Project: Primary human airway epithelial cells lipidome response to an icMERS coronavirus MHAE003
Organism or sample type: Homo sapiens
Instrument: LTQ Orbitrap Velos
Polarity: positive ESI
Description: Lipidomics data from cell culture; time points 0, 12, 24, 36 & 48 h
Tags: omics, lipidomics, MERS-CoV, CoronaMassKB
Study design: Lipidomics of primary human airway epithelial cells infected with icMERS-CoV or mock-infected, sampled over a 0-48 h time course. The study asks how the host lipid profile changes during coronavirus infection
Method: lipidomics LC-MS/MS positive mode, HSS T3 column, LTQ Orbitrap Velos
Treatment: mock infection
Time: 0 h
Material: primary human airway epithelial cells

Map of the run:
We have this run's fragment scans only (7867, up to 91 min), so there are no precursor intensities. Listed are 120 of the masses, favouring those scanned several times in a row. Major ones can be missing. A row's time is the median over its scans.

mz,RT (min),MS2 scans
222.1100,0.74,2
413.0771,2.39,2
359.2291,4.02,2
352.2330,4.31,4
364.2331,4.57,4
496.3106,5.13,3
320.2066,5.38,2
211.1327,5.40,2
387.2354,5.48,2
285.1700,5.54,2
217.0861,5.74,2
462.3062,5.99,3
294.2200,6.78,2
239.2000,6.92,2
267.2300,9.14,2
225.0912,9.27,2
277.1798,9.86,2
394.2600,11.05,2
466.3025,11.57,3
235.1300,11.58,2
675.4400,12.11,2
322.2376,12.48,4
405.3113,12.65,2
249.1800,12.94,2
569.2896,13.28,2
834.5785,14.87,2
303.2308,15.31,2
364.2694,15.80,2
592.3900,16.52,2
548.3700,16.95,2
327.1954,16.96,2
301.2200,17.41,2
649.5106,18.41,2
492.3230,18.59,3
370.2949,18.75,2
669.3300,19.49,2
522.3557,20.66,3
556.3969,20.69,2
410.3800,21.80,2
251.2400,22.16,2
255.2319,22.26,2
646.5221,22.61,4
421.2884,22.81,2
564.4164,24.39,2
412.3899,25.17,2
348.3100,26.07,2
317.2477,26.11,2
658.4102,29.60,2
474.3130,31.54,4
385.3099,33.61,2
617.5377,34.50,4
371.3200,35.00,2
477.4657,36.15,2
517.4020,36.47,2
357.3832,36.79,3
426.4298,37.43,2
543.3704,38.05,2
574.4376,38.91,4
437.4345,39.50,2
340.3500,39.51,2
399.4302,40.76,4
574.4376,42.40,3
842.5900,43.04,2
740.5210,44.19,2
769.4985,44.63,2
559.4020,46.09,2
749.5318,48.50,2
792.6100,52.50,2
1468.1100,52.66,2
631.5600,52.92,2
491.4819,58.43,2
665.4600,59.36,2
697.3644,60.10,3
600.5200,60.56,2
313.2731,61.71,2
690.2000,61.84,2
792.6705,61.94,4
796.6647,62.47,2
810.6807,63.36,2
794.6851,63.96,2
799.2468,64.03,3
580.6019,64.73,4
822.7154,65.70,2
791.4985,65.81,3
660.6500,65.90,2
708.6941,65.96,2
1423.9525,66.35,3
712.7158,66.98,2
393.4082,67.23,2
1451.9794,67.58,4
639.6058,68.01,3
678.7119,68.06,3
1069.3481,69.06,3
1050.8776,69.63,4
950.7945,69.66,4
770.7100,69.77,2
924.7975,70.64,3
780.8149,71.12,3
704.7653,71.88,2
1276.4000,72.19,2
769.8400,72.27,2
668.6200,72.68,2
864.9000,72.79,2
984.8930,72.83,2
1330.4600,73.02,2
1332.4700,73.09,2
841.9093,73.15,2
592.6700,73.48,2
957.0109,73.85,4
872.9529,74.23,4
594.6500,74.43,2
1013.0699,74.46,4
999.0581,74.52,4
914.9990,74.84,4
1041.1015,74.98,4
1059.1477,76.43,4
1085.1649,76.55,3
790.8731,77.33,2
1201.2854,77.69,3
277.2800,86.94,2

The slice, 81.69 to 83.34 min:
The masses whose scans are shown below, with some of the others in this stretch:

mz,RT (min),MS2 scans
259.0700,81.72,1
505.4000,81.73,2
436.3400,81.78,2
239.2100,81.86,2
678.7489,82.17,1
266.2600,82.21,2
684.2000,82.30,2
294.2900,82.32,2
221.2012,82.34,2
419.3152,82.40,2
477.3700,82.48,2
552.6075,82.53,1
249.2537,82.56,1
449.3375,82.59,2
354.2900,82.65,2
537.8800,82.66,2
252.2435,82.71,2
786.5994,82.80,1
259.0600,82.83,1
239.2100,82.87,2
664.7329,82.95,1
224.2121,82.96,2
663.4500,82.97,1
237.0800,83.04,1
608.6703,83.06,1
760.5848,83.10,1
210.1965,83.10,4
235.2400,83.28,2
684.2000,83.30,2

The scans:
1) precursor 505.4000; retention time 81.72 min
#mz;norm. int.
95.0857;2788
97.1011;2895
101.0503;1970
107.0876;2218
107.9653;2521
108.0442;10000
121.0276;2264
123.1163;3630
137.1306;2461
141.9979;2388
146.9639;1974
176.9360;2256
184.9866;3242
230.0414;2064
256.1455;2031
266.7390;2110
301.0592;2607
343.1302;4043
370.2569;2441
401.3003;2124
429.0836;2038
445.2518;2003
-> Small ions: 123.1163 C9H15+, 97.1011 C7H13+, 95.0857 C7H11+.

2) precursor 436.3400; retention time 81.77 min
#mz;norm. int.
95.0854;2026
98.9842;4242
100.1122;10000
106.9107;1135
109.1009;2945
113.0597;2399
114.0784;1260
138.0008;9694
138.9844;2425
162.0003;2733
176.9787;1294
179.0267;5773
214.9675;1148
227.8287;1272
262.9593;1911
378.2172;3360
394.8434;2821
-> Small ions: 109.1009 C8H13+, 100.1122 C6H14N+, 95.0854 C7H11+.

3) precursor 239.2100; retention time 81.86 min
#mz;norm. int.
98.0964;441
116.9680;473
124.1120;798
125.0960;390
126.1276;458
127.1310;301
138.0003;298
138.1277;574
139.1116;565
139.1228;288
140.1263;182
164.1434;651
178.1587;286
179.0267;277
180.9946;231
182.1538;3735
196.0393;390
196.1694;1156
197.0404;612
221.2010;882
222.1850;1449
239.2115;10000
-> Likely formula C14H26N2O ([M+H]+, ion C14H27N2O+).
Assigned peaks:
- 98.0964: C6H12N+
- 124.1120: C8H14N+
- 125.0960: C8H13O+
- 126.1276: C8H16N+
- 138.1277: C9H16N+
- 139.1116: C9H15O+
- 139.1228: C8H15N2+
- 164.1434: C11H18N+ (loss of C3H9NO)
- 178.1587: C12H20N+ (loss of C2H7NO)
- 182.1538: C11H20NO+ (loss of C3H7N)
- 196.1694: C12H22NO+ (loss of C2H5N)
- 221.2010: C14H25N2+ (loss of H2O)
- 222.1850: C14H24NO+ (loss of NH3)
- 239.2115: precursor

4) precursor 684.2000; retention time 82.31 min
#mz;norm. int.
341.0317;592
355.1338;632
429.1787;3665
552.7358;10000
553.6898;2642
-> Likely siloxane background ion. A better scan would help confirm this.

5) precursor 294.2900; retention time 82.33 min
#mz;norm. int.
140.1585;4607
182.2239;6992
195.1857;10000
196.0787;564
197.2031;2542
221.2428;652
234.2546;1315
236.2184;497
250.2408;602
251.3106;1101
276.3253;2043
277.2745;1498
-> The ion is C18H36N3+. A better scan would help confirm this. Much of the strong signal is not assigned to this ion.

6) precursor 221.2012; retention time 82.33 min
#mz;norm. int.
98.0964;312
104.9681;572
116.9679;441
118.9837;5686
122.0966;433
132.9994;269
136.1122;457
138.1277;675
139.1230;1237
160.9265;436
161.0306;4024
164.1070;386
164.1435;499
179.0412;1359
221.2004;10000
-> Best ion formula, uncertain: C14H25N2+. This ion alone may not settle the call.

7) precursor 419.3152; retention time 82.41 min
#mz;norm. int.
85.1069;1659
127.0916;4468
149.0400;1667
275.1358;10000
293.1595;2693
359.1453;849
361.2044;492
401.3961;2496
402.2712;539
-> Best ion formula, uncertain: C26H43O4+. A better scan would help confirm this. Much of the strong signal is not assigned to this ion.

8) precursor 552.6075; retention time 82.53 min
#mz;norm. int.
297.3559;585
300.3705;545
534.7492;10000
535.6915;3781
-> Best ion formula, uncertain: C37H78NO+.

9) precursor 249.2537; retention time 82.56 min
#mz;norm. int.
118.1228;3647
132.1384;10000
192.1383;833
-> Small ions: 132.1384 C7H18NO+, 118.1228 C6H16NO+.

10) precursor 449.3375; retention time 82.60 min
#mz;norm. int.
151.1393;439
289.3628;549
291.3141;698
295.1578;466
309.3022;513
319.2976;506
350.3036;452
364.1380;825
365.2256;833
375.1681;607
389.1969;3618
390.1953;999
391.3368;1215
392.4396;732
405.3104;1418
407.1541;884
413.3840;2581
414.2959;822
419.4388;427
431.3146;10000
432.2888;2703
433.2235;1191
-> Best ion formula, uncertain: C26H45N2O4+. A better scan would help confirm this. Much of the strong signal is not assigned to this ion.

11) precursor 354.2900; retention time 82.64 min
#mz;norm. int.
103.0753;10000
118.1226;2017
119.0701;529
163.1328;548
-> Small ions: 119.0701 C5H11O3+, 118.1226 C6H16NO+.

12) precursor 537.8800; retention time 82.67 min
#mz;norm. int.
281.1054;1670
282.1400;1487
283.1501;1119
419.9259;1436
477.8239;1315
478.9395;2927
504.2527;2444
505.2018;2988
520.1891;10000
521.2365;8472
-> Likely inorganic or metal-containing ion. A better scan would help confirm this.

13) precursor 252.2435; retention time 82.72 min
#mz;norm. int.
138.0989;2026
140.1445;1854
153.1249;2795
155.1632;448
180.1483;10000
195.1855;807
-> Likely formula C15H29N3 ([M+H]+, ion C15H30N3+). A better scan would help confirm this.
Assigned peaks:
- 140.1445: C9H18N+
- 180.1483: C10H18N3+ (loss of C5H12)
- 195.1855: C12H23N2+ (loss of C3H7N)

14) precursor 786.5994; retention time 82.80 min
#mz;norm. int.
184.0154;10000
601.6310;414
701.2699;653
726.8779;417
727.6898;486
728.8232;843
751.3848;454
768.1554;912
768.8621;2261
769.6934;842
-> Best ion formula, uncertain: C44H85NO8P+.
Assigned peaks:
- 184.0154: C7H7NO3P+
- 601.6310: C42H81O+

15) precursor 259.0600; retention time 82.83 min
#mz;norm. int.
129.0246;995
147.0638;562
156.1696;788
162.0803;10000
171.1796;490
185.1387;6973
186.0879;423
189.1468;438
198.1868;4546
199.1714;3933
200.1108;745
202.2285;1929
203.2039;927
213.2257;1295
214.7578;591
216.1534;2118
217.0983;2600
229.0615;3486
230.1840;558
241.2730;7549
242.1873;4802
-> Best ion formula, uncertain: C14H11O5+. A better scan would help confirm this. Much of the strong signal is not assigned to this ion.

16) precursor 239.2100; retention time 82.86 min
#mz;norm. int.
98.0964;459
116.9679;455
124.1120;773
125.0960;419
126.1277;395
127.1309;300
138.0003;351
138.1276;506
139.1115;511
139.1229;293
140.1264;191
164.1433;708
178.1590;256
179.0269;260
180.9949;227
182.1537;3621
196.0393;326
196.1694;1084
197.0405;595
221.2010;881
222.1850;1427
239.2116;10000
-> Likely formula C14H26N2O ([M+H]+, ion C14H27N2O+).
Assigned peaks:
- 98.0964: C6H12N+
- 124.1120: C8H14N+
- 125.0960: C8H13O+
- 126.1277: C8H16N+
- 138.1276: C9H16N+
- 139.1115: C9H15O+
- 139.1229: C8H15N2+
- 164.1433: C11H18N+ (loss of C3H9NO)
- 178.1590: C12H20N+ (loss of C2H7NO)
- 182.1537: C11H20NO+ (loss of C3H7N)
- 196.1694: C12H22NO+ (loss of C2H5N)
- 221.2010: C14H25N2+ (loss of H2O)
- 222.1850: C14H24NO+ (loss of NH3)
- 239.2116: precursor

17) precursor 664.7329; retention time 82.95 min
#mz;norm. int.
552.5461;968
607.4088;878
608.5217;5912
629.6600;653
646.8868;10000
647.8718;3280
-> Likely inorganic or metal-containing ion.

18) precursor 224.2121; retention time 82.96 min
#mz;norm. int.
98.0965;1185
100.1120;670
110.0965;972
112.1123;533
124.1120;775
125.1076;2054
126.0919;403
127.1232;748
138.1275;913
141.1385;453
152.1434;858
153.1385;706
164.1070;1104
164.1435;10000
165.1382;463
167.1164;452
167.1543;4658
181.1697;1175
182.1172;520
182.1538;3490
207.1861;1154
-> Likely formula C13H25N3 ([M+H]+, ion C13H26N3+).
Assigned peaks:
- 98.0965: C6H12N+
- 100.1120: C6H14N+
- 110.0965: C7H12N+
- 112.1123: C7H14N+
- 124.1120: C8H14N+
- 125.1076: C7H13N2+ (loss of C6H13N)
- 127.1232: C7H15N2+ (loss of C6H11N)
- 138.1275: C9H16N+ (loss of C4H10N2)
- 141.1385: C8H17N2+ (loss of C5H9N)
- 152.1434: C10H18N+ (loss of C3H8N2)
- 153.1385: C9H17N2+ (loss of C4H9N)
- 164.1435: C11H18N+ (loss of C2H8N2)
- 165.1382: C10H17N2+ (loss of C3H9N)
- 167.1543: C10H19N2+ (loss of C3H7N)
- 181.1697: C11H21N2+ (loss of C2H5N)
- 207.1861: C13H23N2+ (loss of NH3)
Candidates for C13H25N3 [M+H]+, with the chance of each:
- CC(C)C1N2CC3(C)CN1CC(C)(C2)C3N (0.11)
- something else (0.89)

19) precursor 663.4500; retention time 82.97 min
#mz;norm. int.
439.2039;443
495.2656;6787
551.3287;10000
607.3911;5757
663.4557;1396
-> [M+H]+ of C42H63O4P, probably Tris(2,4-di-tert-butylphenyl)phosphate, CC(C)(C)c1ccc(OP(=O)(Oc2ccc(C(C)(C)C)cc2C(C)(C)C)Oc2ccc(C(C)(C)C)cc2C(C)(C)C)c(C(C)(C)C)c1.
Assigned peaks:
- 439.2039: C26H32O4P+
- 495.2656: C30H40O4P+
- 551.3287: C34H48O4P+
- 607.3911: C38H56O4P+ (loss of C4H8)
- 663.4557: precursor
Candidates for C42H63O4P [M+H]+, with the chance of each:
- Tris(2,4-di-tert-butylphenyl)phosphate, CC(C)(C)c1ccc(OP(=O)(Oc2ccc(C(C)(C)C)cc2C(C)(C)C)Oc2ccc(C(C)(C)C)cc2C(C)(C)C)c(C(C)(C)C)c1 (0.80)
- tris(3,5-ditert-butylphenyl) phosphate, CC(C)(C)c1cc(OP(=O)(Oc2cc(C(C)(C)C)cc(C(C)(C)C)c2)Oc2cc(C(C)(C)C)cc(C(C)(C)C)c2)cc(C(C)(C)C)c1 (0.04)
- something else (0.16)

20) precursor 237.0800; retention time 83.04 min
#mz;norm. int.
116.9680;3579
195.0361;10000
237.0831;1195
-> Likely inorganic or metal-containing ion.

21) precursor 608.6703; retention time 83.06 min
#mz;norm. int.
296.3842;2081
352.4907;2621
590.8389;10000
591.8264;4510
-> Best ion formula, uncertain: C41H86NO+. A better scan would help confirm this.

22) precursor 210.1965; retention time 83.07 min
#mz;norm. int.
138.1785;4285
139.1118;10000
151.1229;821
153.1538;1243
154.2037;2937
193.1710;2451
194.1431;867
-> The ion is C12H24N3+. A better scan would help confirm this.

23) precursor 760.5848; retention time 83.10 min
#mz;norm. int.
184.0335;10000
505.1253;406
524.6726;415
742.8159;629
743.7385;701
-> The ion is C42H83NO8P+. A better scan would help confirm this.

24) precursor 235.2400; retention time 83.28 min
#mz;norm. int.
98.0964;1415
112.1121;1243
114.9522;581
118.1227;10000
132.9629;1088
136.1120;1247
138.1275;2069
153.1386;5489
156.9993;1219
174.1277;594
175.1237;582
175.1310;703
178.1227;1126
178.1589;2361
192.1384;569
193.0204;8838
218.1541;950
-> The ion at 118.1227 would be the monomer if this is a proton-bound dimer. Small ions: 118.1227 C6H16NO+.

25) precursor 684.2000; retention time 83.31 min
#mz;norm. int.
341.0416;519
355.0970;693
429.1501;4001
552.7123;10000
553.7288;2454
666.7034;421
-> Likely siloxane background ion. A better scan would help confirm this.

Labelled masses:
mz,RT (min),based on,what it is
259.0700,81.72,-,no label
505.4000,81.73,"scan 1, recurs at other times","no label (perhaps background, or a peak's tail)"
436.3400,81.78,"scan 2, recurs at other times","no label (perhaps background, or a peak's tail)"
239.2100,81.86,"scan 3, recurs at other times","probably C14H26N2O [M+H]+ (perhaps background, or a peak's tail)"
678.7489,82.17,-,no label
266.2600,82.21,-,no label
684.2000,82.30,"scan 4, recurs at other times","probably a siloxane background ion (perhaps background, or a peak's tail)"
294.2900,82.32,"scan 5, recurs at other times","probably C18H36N3+ (the spectrum may be mixed) (perhaps background, or a peak's tail)"
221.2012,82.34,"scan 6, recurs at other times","tentatively C14H25N2+ (perhaps background, or a peak's tail)"
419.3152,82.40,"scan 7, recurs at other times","tentatively C26H43O4+ (the spectrum may be mixed) (perhaps background, or a peak's tail)"
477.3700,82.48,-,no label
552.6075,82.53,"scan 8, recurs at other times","tentatively C37H78NO+ (perhaps background, or a peak's tail)"
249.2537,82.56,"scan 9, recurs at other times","no label (perhaps background, or a peak's tail)"
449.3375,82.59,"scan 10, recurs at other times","tentatively C26H45N2O4+ (the spectrum may be mixed) (perhaps background, or a peak's tail)"
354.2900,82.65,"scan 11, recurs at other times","no label (perhaps background, or a peak's tail)"
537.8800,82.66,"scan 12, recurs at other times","probably an inorganic or metal-containing ion (perhaps background, or a peak's tail)"
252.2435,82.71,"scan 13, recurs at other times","probably C15H29N3 [M+H]+ (perhaps background, or a peak's tail)"
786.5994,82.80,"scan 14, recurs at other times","tentatively C44H85NO8P+ (perhaps background, or a peak's tail)"
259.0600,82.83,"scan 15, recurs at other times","tentatively C14H11O5+ (the spectrum may be mixed) (perhaps background, or a peak's tail)"
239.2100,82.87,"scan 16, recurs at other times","probably C14H26N2O [M+H]+ (perhaps background, or a peak's tail)"
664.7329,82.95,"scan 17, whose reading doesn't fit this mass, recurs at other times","no label (perhaps background, or a peak's tail)"
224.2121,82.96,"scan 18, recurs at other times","probably C13H25N3 [M+H]+ (perhaps background, or a peak's tail)"
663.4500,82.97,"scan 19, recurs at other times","likely Tris(2,4-di-tert-butylphenyl)phosphate, C42H63O4P [M+H]+, usually a lab contaminant (perhaps background, or a peak's tail)"
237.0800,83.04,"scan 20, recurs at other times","probably an inorganic or metal-containing ion (perhaps background, or a peak's tail)"
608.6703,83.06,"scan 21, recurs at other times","tentatively C41H86NO+ (perhaps background, or a peak's tail)"
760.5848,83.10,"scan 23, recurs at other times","probably C42H83NO8P+ (perhaps background, or a peak's tail)"
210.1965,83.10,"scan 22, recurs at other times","probably C12H24N3+ (perhaps background, or a peak's tail)"
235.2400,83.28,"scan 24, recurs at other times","no label (perhaps background, or a peak's tail)"
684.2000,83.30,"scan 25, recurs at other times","probably a siloxane background ion (perhaps background, or a peak's tail)"